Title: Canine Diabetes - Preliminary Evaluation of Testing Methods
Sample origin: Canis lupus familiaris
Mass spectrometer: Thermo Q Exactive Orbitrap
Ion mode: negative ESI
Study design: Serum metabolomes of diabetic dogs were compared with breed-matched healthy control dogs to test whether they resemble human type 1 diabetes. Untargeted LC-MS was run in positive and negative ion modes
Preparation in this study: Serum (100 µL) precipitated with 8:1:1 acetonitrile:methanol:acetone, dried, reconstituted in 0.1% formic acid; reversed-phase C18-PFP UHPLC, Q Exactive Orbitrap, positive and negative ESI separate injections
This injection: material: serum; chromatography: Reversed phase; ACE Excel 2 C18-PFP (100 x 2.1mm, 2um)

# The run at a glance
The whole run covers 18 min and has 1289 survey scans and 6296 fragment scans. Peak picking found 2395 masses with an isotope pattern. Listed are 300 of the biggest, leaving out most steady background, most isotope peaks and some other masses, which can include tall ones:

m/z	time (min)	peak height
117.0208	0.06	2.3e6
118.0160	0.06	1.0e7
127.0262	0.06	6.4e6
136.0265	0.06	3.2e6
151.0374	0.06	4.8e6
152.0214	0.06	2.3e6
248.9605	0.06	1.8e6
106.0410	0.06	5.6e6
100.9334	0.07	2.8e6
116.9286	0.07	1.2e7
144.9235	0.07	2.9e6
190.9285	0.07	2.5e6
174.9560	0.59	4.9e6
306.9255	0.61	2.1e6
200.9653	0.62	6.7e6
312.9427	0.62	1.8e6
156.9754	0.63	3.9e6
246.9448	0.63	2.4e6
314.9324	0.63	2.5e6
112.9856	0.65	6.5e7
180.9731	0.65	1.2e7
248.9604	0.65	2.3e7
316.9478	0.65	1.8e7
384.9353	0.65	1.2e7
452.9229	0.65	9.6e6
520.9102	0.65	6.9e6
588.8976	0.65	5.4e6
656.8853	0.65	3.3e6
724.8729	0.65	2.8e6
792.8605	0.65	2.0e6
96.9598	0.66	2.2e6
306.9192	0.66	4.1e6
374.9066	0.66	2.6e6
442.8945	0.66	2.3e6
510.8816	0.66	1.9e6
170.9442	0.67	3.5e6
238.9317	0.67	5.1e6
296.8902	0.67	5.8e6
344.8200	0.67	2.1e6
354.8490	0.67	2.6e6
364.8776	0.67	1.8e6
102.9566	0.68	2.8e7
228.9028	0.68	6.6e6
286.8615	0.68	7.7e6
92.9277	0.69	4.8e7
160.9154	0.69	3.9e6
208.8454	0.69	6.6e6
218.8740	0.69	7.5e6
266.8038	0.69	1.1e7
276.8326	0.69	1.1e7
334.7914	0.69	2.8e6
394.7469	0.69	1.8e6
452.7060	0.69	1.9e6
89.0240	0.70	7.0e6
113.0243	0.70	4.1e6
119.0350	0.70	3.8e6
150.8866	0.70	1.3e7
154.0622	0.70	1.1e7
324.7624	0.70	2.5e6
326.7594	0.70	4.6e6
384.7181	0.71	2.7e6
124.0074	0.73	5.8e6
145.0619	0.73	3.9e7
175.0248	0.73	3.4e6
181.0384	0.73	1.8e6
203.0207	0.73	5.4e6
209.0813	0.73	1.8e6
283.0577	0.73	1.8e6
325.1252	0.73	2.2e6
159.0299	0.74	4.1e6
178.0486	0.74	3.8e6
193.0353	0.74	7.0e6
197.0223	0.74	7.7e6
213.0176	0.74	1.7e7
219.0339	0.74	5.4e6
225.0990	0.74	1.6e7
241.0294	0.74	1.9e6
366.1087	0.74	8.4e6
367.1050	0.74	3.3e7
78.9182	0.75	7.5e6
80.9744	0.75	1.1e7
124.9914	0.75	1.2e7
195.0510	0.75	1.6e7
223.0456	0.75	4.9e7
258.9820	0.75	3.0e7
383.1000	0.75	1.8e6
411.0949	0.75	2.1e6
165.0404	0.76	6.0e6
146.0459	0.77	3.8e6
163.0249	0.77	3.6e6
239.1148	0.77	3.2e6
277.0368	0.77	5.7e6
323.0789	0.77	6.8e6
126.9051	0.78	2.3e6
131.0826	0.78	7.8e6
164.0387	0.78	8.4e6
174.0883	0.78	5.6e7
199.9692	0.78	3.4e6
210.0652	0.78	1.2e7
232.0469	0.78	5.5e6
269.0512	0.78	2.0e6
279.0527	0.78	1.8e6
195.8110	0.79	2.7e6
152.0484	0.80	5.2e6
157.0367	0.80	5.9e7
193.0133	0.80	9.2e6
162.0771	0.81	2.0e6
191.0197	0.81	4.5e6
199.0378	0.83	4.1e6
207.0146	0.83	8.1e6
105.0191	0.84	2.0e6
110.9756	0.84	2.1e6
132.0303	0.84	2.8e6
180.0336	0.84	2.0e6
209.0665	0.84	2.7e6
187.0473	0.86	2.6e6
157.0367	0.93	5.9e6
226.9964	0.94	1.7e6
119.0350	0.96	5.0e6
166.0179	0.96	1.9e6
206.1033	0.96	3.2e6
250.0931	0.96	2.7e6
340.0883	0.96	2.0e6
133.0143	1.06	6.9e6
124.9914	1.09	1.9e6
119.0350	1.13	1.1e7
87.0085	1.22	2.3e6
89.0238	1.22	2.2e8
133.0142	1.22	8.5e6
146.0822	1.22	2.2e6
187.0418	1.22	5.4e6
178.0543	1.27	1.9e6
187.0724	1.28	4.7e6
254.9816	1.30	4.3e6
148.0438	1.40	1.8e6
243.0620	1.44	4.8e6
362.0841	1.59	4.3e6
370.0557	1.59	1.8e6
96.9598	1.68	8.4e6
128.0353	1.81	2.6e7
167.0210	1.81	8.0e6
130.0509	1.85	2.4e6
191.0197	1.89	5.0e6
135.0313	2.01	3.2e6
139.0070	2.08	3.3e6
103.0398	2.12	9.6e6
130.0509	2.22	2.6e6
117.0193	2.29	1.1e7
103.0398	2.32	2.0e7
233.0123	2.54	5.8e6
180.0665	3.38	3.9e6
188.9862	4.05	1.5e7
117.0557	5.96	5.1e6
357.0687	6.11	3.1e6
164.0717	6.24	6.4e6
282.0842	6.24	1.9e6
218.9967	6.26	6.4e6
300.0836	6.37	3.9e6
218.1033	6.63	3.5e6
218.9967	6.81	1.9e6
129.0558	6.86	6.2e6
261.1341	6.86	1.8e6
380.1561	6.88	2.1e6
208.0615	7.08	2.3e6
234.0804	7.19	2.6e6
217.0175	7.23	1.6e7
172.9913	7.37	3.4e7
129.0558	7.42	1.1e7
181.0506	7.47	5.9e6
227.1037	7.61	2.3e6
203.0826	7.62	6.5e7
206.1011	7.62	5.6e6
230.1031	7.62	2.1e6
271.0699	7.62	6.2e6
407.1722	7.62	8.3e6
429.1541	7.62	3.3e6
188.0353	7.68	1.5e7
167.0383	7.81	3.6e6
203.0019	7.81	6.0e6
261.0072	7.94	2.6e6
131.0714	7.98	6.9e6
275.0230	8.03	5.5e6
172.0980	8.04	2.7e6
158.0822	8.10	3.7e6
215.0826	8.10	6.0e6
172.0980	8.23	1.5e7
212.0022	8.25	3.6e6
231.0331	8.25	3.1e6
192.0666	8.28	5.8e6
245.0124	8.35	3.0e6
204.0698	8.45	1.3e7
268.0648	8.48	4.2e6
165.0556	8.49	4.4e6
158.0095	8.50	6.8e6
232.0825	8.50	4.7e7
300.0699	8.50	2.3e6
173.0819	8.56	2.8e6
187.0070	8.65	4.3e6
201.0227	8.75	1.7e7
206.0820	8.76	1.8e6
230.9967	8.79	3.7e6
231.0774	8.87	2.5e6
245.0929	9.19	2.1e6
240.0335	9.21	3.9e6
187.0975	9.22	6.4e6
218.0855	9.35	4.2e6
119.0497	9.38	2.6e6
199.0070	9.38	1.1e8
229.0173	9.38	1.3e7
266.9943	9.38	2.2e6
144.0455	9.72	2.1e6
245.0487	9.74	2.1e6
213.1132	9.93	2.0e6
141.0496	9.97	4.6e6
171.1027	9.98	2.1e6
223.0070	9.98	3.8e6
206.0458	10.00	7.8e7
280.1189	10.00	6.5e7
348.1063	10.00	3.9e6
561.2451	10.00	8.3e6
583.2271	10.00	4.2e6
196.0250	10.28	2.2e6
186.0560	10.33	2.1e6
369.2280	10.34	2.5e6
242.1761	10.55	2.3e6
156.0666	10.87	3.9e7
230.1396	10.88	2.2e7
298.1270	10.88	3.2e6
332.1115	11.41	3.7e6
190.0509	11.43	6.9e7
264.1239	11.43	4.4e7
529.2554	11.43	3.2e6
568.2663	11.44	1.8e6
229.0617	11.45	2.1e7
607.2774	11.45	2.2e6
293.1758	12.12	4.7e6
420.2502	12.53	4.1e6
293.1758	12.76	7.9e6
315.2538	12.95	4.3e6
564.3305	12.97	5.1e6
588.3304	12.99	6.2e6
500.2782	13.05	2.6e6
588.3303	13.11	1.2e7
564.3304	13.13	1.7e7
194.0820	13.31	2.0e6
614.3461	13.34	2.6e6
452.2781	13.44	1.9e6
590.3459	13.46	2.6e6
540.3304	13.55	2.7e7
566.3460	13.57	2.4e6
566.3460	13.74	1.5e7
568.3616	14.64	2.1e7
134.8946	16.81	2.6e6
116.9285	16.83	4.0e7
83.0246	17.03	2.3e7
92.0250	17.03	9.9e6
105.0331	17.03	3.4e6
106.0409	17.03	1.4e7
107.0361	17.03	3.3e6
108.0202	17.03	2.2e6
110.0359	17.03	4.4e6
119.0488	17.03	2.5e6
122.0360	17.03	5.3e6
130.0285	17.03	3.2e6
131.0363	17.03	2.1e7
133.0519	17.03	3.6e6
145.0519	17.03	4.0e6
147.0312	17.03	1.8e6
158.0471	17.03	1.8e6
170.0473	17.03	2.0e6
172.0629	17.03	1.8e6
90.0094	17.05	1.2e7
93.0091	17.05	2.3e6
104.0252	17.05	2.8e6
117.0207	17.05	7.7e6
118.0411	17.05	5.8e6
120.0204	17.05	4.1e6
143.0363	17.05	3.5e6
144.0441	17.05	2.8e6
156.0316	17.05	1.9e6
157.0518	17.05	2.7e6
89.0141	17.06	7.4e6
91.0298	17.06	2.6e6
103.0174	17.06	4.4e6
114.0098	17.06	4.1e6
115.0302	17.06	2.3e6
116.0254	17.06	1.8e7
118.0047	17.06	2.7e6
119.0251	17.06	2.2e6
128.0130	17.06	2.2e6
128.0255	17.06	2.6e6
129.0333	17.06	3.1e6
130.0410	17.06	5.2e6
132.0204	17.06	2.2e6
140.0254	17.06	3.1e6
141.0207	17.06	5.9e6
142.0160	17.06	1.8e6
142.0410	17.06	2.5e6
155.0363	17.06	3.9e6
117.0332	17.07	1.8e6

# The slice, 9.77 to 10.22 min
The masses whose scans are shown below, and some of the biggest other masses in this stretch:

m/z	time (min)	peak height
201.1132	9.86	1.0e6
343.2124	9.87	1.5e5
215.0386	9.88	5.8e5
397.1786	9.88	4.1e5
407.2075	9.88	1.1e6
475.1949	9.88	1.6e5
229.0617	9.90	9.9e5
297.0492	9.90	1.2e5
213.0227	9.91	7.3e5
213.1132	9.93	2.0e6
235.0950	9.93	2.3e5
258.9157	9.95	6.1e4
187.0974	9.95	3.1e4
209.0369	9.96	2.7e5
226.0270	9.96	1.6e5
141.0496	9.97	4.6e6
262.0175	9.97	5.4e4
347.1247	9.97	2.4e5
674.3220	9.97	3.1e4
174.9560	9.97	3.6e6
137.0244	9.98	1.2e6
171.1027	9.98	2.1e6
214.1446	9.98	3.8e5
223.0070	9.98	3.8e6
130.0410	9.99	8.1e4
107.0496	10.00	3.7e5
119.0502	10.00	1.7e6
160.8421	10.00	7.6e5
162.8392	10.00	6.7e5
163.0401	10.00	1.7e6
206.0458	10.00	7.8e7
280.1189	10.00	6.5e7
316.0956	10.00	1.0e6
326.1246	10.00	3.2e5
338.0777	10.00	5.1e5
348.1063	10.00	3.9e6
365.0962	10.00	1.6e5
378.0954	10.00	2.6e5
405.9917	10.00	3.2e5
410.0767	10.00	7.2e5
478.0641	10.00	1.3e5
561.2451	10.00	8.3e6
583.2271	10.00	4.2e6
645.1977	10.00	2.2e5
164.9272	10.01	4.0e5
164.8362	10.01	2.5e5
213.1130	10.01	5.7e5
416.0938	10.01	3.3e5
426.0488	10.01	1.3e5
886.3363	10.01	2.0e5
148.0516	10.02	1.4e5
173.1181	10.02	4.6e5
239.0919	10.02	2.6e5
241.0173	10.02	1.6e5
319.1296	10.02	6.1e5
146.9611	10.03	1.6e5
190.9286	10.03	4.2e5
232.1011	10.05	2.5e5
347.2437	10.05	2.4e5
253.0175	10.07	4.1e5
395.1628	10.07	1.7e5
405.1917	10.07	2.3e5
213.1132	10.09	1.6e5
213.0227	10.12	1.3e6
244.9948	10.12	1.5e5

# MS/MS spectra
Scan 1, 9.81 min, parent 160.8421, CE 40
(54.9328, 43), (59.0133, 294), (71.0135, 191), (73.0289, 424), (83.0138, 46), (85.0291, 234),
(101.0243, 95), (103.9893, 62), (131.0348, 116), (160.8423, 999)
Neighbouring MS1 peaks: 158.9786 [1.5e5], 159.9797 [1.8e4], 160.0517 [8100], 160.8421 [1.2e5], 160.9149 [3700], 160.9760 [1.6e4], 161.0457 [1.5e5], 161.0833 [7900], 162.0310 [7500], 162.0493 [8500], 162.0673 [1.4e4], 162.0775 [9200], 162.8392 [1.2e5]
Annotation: Not annotated. The spectrum may be mixed.

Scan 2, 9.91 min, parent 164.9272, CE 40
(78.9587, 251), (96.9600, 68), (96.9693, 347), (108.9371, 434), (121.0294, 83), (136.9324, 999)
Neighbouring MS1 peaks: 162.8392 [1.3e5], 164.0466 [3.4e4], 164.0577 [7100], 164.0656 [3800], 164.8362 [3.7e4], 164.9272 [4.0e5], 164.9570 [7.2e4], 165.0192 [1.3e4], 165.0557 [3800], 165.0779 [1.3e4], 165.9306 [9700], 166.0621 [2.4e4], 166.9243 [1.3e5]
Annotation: Reads as inorganic or metal-containing ion.

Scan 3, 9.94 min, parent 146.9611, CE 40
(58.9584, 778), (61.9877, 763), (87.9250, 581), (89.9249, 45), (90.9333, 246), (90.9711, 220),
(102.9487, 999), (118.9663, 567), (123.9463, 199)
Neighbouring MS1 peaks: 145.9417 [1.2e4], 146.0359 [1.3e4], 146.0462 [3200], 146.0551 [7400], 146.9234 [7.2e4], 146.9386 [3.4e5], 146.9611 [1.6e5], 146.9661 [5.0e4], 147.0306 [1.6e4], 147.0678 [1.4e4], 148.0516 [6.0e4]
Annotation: Reads as inorganic or metal-containing ion. The spectrum may be mixed.

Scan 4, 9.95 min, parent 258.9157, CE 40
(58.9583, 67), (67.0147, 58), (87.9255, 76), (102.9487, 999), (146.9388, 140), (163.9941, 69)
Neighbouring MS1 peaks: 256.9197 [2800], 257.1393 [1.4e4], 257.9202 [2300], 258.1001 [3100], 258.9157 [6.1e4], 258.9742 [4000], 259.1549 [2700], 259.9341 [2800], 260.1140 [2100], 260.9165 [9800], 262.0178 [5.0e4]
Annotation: Reads as inorganic or metal-containing ion.

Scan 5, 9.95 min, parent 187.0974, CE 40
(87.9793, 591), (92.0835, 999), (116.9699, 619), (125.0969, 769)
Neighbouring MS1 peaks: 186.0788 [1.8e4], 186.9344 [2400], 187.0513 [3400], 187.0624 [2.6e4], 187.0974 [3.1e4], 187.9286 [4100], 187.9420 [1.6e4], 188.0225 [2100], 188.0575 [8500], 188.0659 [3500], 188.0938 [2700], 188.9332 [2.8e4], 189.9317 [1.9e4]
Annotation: The ion is C9H15O4-. Much of the strong signal is not assigned to this ion. The spectrum may be mixed.

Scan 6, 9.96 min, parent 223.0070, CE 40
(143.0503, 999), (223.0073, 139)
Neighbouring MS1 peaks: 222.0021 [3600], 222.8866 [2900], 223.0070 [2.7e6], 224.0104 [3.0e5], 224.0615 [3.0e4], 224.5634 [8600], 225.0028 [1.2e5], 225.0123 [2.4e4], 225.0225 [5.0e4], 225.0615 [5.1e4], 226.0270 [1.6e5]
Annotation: Ion C10H7O4S-, likely [M-H]- of C10H8O4S; structure open. Likely class: Naphthalenes.
Peak assignments:
  223.0073 precursor
  143.0503 C10H7O- (loss of SO3)
Candidates for C10H8O4S [M-H]-, with the chance of each:
  2-naphthyl sulfate, O=S(=O)(O)Oc1ccc2ccccc2c1, p=19%
  naphthalen-1-yl hydrogen sulfate, O=S(=O)(O)Oc1cccc2ccccc12, p=9%
  not listed, p=72%

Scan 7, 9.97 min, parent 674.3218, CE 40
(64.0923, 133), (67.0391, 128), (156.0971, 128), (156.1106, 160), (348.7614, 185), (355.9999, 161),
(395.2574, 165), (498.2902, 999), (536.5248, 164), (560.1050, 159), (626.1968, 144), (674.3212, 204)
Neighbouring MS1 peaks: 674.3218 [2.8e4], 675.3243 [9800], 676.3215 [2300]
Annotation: Ion C32H52NO12S-, likely [M-H]- of C32H53NO12S; structure open. This scan alone may not settle the call.
Peak assignments:
  674.3212 precursor
  498.2902 C26H44NO6S-
Candidates for C32H53NO12S [M-H]-, with the chance of each:
  CC(CCC(=O)NCCS(=O)(=O)O)C1CCC2C3CCC4CC(OC5OC(C(=O)O)C(O)C(O)C5O)CCC4(C)C3CC(O)C12C, p=29%
  CC(CCC(=O)NCCS(=O)(=O)O)C1CCC2C3C(O)CC4CC(OC5OC(C(=O)O)C(O)C(O)C5O)CCC4(C)C3CCC12C (in silico), p=3%
  not listed, p=68%

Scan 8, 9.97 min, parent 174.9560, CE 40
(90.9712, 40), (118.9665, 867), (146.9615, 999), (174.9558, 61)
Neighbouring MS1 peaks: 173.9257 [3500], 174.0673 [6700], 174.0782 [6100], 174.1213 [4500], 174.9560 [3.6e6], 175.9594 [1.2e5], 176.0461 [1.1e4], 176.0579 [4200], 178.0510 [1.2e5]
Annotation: Likely calcium adduct ion: CaC3H3O6-.

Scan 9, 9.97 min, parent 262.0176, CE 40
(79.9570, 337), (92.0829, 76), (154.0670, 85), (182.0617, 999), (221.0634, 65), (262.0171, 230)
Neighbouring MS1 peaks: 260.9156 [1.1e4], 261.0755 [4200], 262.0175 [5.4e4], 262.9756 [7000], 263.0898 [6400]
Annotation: Ion C12H8NO4S-, likely [M-H]- of C12H9NO4S; structure open.
Peak assignments:
  262.0171 precursor
  182.0617 C12H8NO- (loss of SO3)
  154.0670 C11H8N-

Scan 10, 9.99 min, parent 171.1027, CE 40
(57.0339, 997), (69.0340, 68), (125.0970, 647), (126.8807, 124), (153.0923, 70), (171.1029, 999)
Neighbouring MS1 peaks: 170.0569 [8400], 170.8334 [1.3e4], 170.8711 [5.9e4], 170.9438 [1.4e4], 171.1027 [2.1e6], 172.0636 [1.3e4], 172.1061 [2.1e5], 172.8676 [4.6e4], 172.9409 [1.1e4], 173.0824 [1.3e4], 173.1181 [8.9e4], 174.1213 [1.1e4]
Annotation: The ion is C9H15O3-.
Peak assignments:
  171.1029 precursor
  153.0923 C9H13O2- (loss of H2O)
  125.0970 C8H13O- (loss of CH2O2)
  69.0340 C4H5O-
  57.0339 C3H5O-

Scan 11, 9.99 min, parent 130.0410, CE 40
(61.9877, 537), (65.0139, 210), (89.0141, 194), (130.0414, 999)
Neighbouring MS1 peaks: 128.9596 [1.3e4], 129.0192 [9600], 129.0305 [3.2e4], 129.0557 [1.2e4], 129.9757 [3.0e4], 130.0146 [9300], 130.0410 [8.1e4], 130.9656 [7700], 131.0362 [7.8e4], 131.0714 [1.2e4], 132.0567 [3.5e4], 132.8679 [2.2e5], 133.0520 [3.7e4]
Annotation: Best ion formula, uncertain: C7H4N3-.

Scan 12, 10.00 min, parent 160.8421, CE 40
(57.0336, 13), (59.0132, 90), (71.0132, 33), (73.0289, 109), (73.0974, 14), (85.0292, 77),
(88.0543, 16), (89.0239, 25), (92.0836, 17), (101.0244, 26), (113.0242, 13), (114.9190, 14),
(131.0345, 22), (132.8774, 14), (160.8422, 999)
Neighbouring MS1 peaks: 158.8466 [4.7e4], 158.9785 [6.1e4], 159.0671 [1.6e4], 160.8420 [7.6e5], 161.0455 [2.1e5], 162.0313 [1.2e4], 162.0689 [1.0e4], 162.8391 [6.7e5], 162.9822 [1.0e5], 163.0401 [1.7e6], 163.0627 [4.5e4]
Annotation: Unassigned.

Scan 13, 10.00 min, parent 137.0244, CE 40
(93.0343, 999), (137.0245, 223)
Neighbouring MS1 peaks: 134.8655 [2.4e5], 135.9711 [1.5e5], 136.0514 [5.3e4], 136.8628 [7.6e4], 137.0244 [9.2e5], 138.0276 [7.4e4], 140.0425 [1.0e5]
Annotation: Tentatively Salicylic acid, O=C(O)c1ccccc1O (C7H6O3, [M-H]-).
Peak assignments:
  137.0245 precursor
  93.0343 C6H5O- (loss of CO2)
Candidates for C7H6O3 [M-H]-, with the chance of each:
  Salicylic acid, O=C(O)c1ccccc1O, p=52%
  4-Hydroxybenzoic acid, O=C(O)c1ccc(O)cc1, p=18%
  O=C(O)C1=CC(=CO)C=C1, p=5%
  not listed, p=25%

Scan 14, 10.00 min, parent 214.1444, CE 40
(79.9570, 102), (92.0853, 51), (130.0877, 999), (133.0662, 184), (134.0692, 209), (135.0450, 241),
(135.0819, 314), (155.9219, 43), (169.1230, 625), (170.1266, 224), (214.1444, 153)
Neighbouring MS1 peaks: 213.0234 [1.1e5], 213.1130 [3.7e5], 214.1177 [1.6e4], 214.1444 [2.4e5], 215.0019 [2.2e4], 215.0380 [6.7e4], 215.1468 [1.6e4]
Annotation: Ion C11H20NO3-, likely [M-H]- of C11H21NO3; structure open. Likely class: Carboxylic acids and derivatives.
Peak assignments:
  214.1444 precursor
  169.1230 C10H17O2- (loss of CH3NO)
  135.0819 C9H11O-
  133.0662 C9H9O-
  130.0877 C6H12NO2- (loss of C5H8O)

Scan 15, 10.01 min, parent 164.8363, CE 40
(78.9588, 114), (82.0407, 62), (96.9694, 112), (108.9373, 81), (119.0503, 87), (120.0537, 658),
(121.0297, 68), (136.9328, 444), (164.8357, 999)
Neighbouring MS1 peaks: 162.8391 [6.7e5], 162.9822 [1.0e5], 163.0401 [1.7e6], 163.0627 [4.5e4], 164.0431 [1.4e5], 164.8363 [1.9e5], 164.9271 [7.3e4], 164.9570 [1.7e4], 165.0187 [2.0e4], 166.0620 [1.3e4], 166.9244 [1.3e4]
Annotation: Reads as inorganic or metal-containing ion. This scan alone may not settle the call. The spectrum may be mixed.

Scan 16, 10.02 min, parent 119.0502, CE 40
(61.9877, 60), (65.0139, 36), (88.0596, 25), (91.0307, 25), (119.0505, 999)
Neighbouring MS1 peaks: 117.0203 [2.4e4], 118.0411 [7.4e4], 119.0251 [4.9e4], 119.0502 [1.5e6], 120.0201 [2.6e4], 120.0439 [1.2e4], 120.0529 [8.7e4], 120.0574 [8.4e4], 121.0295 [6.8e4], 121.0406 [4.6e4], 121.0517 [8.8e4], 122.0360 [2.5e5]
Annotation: Best ion formula, uncertain: C8H7O-.

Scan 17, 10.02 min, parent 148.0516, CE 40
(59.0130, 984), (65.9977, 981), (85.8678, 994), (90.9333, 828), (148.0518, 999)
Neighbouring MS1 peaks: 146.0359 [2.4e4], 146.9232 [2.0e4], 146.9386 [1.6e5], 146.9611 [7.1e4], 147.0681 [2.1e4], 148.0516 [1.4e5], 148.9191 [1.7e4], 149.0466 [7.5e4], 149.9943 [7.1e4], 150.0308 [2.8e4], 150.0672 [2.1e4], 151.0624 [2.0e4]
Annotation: Ion C7H6N3O-, likely [M-H]- of C7H7N3O; structure open. This scan alone may not settle the call.
Peak assignments:
  148.0518 precursor
  65.9977 C3NO- (loss of C4H6N2)
Candidates for C7H7N3O [M-H]-, with the chance of each:
  1-(2-oxopropyl)pyrazole-4-carbonitrile, CC(=O)Cn1cc(C#N)cn1, p=7%
  7-methyl-8H-imidazo[1,2-a]pyrimidin-5-one, Cc1cc(=O)n2ccnc2[nH]1, p=4%
  3-(1H-pyrrol-2-yl)-1,4-dihydropyrazol-5-one, O=C1CC(c2ccc[nH]2)=NN1, p=3%
  not listed, p=86%

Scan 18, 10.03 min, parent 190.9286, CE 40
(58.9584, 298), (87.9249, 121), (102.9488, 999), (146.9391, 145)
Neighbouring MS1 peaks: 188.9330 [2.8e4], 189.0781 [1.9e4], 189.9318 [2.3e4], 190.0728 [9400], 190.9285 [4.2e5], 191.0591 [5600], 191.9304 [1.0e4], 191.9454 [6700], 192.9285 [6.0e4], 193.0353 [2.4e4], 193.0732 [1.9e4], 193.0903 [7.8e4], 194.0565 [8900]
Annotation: Reads as inorganic or metal-containing ion.

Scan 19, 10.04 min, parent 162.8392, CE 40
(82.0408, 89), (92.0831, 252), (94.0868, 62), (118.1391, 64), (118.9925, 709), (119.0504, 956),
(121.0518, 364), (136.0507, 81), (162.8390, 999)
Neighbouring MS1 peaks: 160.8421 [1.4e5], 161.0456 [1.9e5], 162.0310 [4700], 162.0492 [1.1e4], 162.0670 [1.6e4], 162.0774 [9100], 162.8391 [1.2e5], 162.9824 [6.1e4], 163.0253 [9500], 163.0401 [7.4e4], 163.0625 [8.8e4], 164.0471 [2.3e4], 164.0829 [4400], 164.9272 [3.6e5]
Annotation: No confident match or formula. The spectrum may be mixed.

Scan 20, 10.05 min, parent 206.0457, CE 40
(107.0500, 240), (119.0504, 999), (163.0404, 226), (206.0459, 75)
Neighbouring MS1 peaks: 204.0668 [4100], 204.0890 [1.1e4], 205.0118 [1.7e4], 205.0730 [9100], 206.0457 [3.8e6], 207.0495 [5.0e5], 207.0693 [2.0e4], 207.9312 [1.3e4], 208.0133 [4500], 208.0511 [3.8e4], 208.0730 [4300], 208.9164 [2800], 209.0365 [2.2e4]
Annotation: The ion is C10H8NO4-.
Peak assignments:
  206.0459 precursor
  163.0404 C9H7O3- (loss of HNCO)
  119.0504 C8H7O- (loss of C2HNO3)
  107.0500 C7H7O- (loss of C3HNO3)

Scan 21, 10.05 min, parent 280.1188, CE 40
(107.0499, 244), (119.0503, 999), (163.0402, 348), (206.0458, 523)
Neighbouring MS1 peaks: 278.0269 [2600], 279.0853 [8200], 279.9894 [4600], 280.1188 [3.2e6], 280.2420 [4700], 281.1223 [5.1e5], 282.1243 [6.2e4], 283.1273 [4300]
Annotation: Likely CC(C)(C)OC(=O)NC(Cc1ccc(O)cc1)C(=O)O or a close isomer (C14H19NO5, [M-H]-). Likely class: Carboxylic acids and derivatives.
Peak assignments:
  206.0458 C10H8NO4- (loss of C4H10O)
  163.0402 C9H7O3-
  119.0503 C8H7O-
  107.0499 C7H7O-
Candidates for C14H19NO5 [M-H]-, with the chance of each:
  CC(C)(C)OC(=O)NC(Cc1ccc(O)cc1)C(=O)O, p=38%
  CC(C)(C)OC(=O)NC(Cc1cccc(O)c1)C(=O)O, p=4%
  not listed, p=58%

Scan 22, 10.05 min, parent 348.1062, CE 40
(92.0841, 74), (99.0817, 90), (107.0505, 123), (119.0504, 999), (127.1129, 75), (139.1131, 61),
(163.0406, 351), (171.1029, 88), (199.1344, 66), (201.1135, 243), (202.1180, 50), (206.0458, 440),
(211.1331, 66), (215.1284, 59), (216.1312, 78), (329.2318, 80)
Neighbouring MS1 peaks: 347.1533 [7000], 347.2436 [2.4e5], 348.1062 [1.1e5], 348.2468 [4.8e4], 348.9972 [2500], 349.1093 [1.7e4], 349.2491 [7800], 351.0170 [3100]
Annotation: Appears at about the same time as scan 21, and together they fit one molecule, C14H19NO5, as [M-H]- there and [M-H+HCOONa]- here. Likely CC(C)(C)OC(=O)NC(Cc1ccc(O)cc1)C(=O)O or a close isomer (C14H19NO5, [M-H+HCOONa]-). Likely class: Carboxylic acids and derivatives. Another ion of the same compound would help confirm this.
Peak assignments:
  211.1331 C12H19O3-
  206.0458 C10H8NO4-
  201.1135 C10H17O4-
  171.1029 C9H15O3-
  163.0406 C9H7O3-
  139.1131 C9H15O-
  127.1129 C8H15O-
  119.0504 C8H7O-
  107.0505 C7H7O-
  99.0817 C6H11O-

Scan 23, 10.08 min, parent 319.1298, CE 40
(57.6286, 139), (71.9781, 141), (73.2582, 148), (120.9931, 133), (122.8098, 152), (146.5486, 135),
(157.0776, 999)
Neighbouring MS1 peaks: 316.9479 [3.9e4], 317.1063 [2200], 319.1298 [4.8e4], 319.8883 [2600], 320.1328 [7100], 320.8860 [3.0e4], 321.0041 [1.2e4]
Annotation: Best ion formula, uncertain: C16H19N2O5-.
Peak assignments:
  157.0776 C10H9N2-

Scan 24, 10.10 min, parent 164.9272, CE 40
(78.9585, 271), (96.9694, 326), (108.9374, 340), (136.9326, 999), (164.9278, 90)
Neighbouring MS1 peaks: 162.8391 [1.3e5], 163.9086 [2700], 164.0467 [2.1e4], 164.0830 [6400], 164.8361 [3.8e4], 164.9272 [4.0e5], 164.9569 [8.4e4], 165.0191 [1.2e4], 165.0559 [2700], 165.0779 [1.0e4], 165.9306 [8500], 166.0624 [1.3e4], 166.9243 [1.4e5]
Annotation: Reads as inorganic or metal-containing ion.

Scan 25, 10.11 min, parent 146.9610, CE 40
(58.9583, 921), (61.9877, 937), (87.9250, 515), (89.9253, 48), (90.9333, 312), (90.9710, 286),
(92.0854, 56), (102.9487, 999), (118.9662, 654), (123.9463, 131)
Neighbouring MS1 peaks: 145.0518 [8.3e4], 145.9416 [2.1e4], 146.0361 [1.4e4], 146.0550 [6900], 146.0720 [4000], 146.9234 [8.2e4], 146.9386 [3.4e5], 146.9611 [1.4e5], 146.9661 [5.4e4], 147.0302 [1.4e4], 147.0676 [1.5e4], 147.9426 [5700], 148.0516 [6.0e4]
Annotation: Reads as inorganic or metal-containing ion. The spectrum may be mixed.

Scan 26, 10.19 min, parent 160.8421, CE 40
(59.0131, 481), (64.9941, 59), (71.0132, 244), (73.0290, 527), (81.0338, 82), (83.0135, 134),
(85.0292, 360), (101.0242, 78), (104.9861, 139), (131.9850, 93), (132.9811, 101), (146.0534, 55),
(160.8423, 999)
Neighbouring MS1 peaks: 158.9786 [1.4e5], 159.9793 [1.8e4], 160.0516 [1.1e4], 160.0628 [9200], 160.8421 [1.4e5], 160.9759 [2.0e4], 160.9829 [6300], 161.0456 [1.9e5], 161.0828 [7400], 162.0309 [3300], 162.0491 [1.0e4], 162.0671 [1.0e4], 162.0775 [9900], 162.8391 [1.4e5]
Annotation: Not annotated. The spectrum may be mixed.

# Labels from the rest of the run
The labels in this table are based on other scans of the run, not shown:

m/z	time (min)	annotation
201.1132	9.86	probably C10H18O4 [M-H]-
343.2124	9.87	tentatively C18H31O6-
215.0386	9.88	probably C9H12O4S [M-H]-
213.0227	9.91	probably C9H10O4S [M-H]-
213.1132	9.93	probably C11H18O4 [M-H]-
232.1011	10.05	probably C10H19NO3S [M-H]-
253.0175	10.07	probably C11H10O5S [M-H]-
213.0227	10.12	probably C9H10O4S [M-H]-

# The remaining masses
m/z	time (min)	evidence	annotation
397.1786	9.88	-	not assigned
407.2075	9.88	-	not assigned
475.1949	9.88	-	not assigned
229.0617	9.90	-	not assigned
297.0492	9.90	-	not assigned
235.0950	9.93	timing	probably [M+Na-2H]- of the molecule that gives 213.1132 (C11H18O4)
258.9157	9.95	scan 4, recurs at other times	probably an inorganic or metal-containing ion (perhaps background, or a peak's tail)
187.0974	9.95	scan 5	probably C9H15O4- (the spectrum may be mixed)
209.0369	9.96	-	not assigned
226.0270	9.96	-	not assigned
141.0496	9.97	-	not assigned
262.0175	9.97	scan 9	probably C12H9NO4S [M-H]-
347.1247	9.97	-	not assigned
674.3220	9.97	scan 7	probably C32H53NO12S [M-H]-
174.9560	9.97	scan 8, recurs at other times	probably a calcium adduct ion (perhaps background, or a peak's tail)
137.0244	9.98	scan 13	tentatively Salicylic acid, C7H6O3 [M-H]-
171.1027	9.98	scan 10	C9H15O3-
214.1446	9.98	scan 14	probably C11H21NO3 [M-H]-
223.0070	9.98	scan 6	probably C10H8O4S [M-H]-
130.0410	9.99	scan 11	tentatively C7H4N3-
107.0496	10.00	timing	probably an in-source fragment of the molecule that gives 280.1189 (likely CC(C)(C)OC(=O)NC(Cc1ccc(O)cc1)C(=O)O or an isomer)
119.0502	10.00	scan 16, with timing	C8H7O-, probably an in-source fragment of the molecule that gives 280.1189 (likely CC(C)(C)OC(=O)NC(Cc1ccc(O)cc1)C(=O)O or an isomer)
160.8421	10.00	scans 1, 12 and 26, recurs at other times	not assigned (perhaps background, or a peak's tail)
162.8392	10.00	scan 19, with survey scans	probably an isotope peak of 160.8421
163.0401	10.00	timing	probably an in-source fragment of the molecule that gives 280.1189 (likely CC(C)(C)OC(=O)NC(Cc1ccc(O)cc1)C(=O)O or an isomer)
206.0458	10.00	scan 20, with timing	C10H8NO4-, probably an in-source fragment of the molecule that gives 280.1189 (likely CC(C)(C)OC(=O)NC(Cc1ccc(O)cc1)C(=O)O or an isomer)
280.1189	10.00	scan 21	likely CC(C)(C)OC(=O)NC(Cc1ccc(O)cc1)C(=O)O or an isomer, C14H19NO5 [M-H]-
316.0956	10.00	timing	probably [M+Cl]- of the molecule that gives 280.1189 (likely CC(C)(C)OC(=O)NC(Cc1ccc(O)cc1)C(=O)O or an isomer)
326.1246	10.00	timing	probably [M+HCOO]- of the molecule that gives 280.1189 (likely CC(C)(C)OC(=O)NC(Cc1ccc(O)cc1)C(=O)O or an isomer)
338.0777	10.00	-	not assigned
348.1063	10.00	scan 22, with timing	probably [M-H+HCOONa]- of the molecule that gives 280.1189 (likely CC(C)(C)OC(=O)NC(Cc1ccc(O)cc1)C(=O)O or an isomer)
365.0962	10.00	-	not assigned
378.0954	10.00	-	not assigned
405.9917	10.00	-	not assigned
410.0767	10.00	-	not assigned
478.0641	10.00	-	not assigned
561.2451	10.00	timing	probably [2M-H]- of the molecule that gives 280.1189 (likely CC(C)(C)OC(=O)NC(Cc1ccc(O)cc1)C(=O)O or an isomer)
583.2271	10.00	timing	probably [2M+Na-2H]- of the molecule that gives 280.1189 (likely CC(C)(C)OC(=O)NC(Cc1ccc(O)cc1)C(=O)O or an isomer)
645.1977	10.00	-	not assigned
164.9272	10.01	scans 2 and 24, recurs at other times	probably an inorganic or metal-containing ion (perhaps background, or a peak's tail)
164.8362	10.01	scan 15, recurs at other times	probably an inorganic or metal-containing ion (perhaps background, or a peak's tail)
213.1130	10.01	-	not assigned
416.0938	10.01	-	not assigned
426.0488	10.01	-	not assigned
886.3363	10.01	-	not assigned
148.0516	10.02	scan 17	probably C7H7N3O [M-H]-
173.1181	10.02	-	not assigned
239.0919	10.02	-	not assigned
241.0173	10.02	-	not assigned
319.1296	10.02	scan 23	tentatively C16H19N2O5-
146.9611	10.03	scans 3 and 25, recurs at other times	probably an inorganic or metal-containing ion (perhaps background, or a peak's tail)
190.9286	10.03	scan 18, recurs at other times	probably an inorganic or metal-containing ion (perhaps background, or a peak's tail)
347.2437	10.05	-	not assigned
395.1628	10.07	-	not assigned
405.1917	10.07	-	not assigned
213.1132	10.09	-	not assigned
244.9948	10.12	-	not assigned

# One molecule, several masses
- At 9.93 min, 2 masses probably come from one molecule, C11H18O4: 213.1132 [M-H]- and 235.0950 [M+Na-2H]-.
- At 10.00 min, 10 masses probably come from one molecule, likely CC(C)(C)OC(=O)NC(Cc1ccc(O)cc1)C(=O)O or an isomer (C14H19NO5): 280.1189 [M-H]-, 326.1246 [M+HCOO]-, 316.0956 [M+Cl]-, 348.1063 [M-H+HCOONa]-, 561.2451 [2M-H]-, 583.2271 [2M+Na-2H]-, 107.0496 fragment, 119.0502 fragment, 163.0401 fragment and 206.0458 fragment.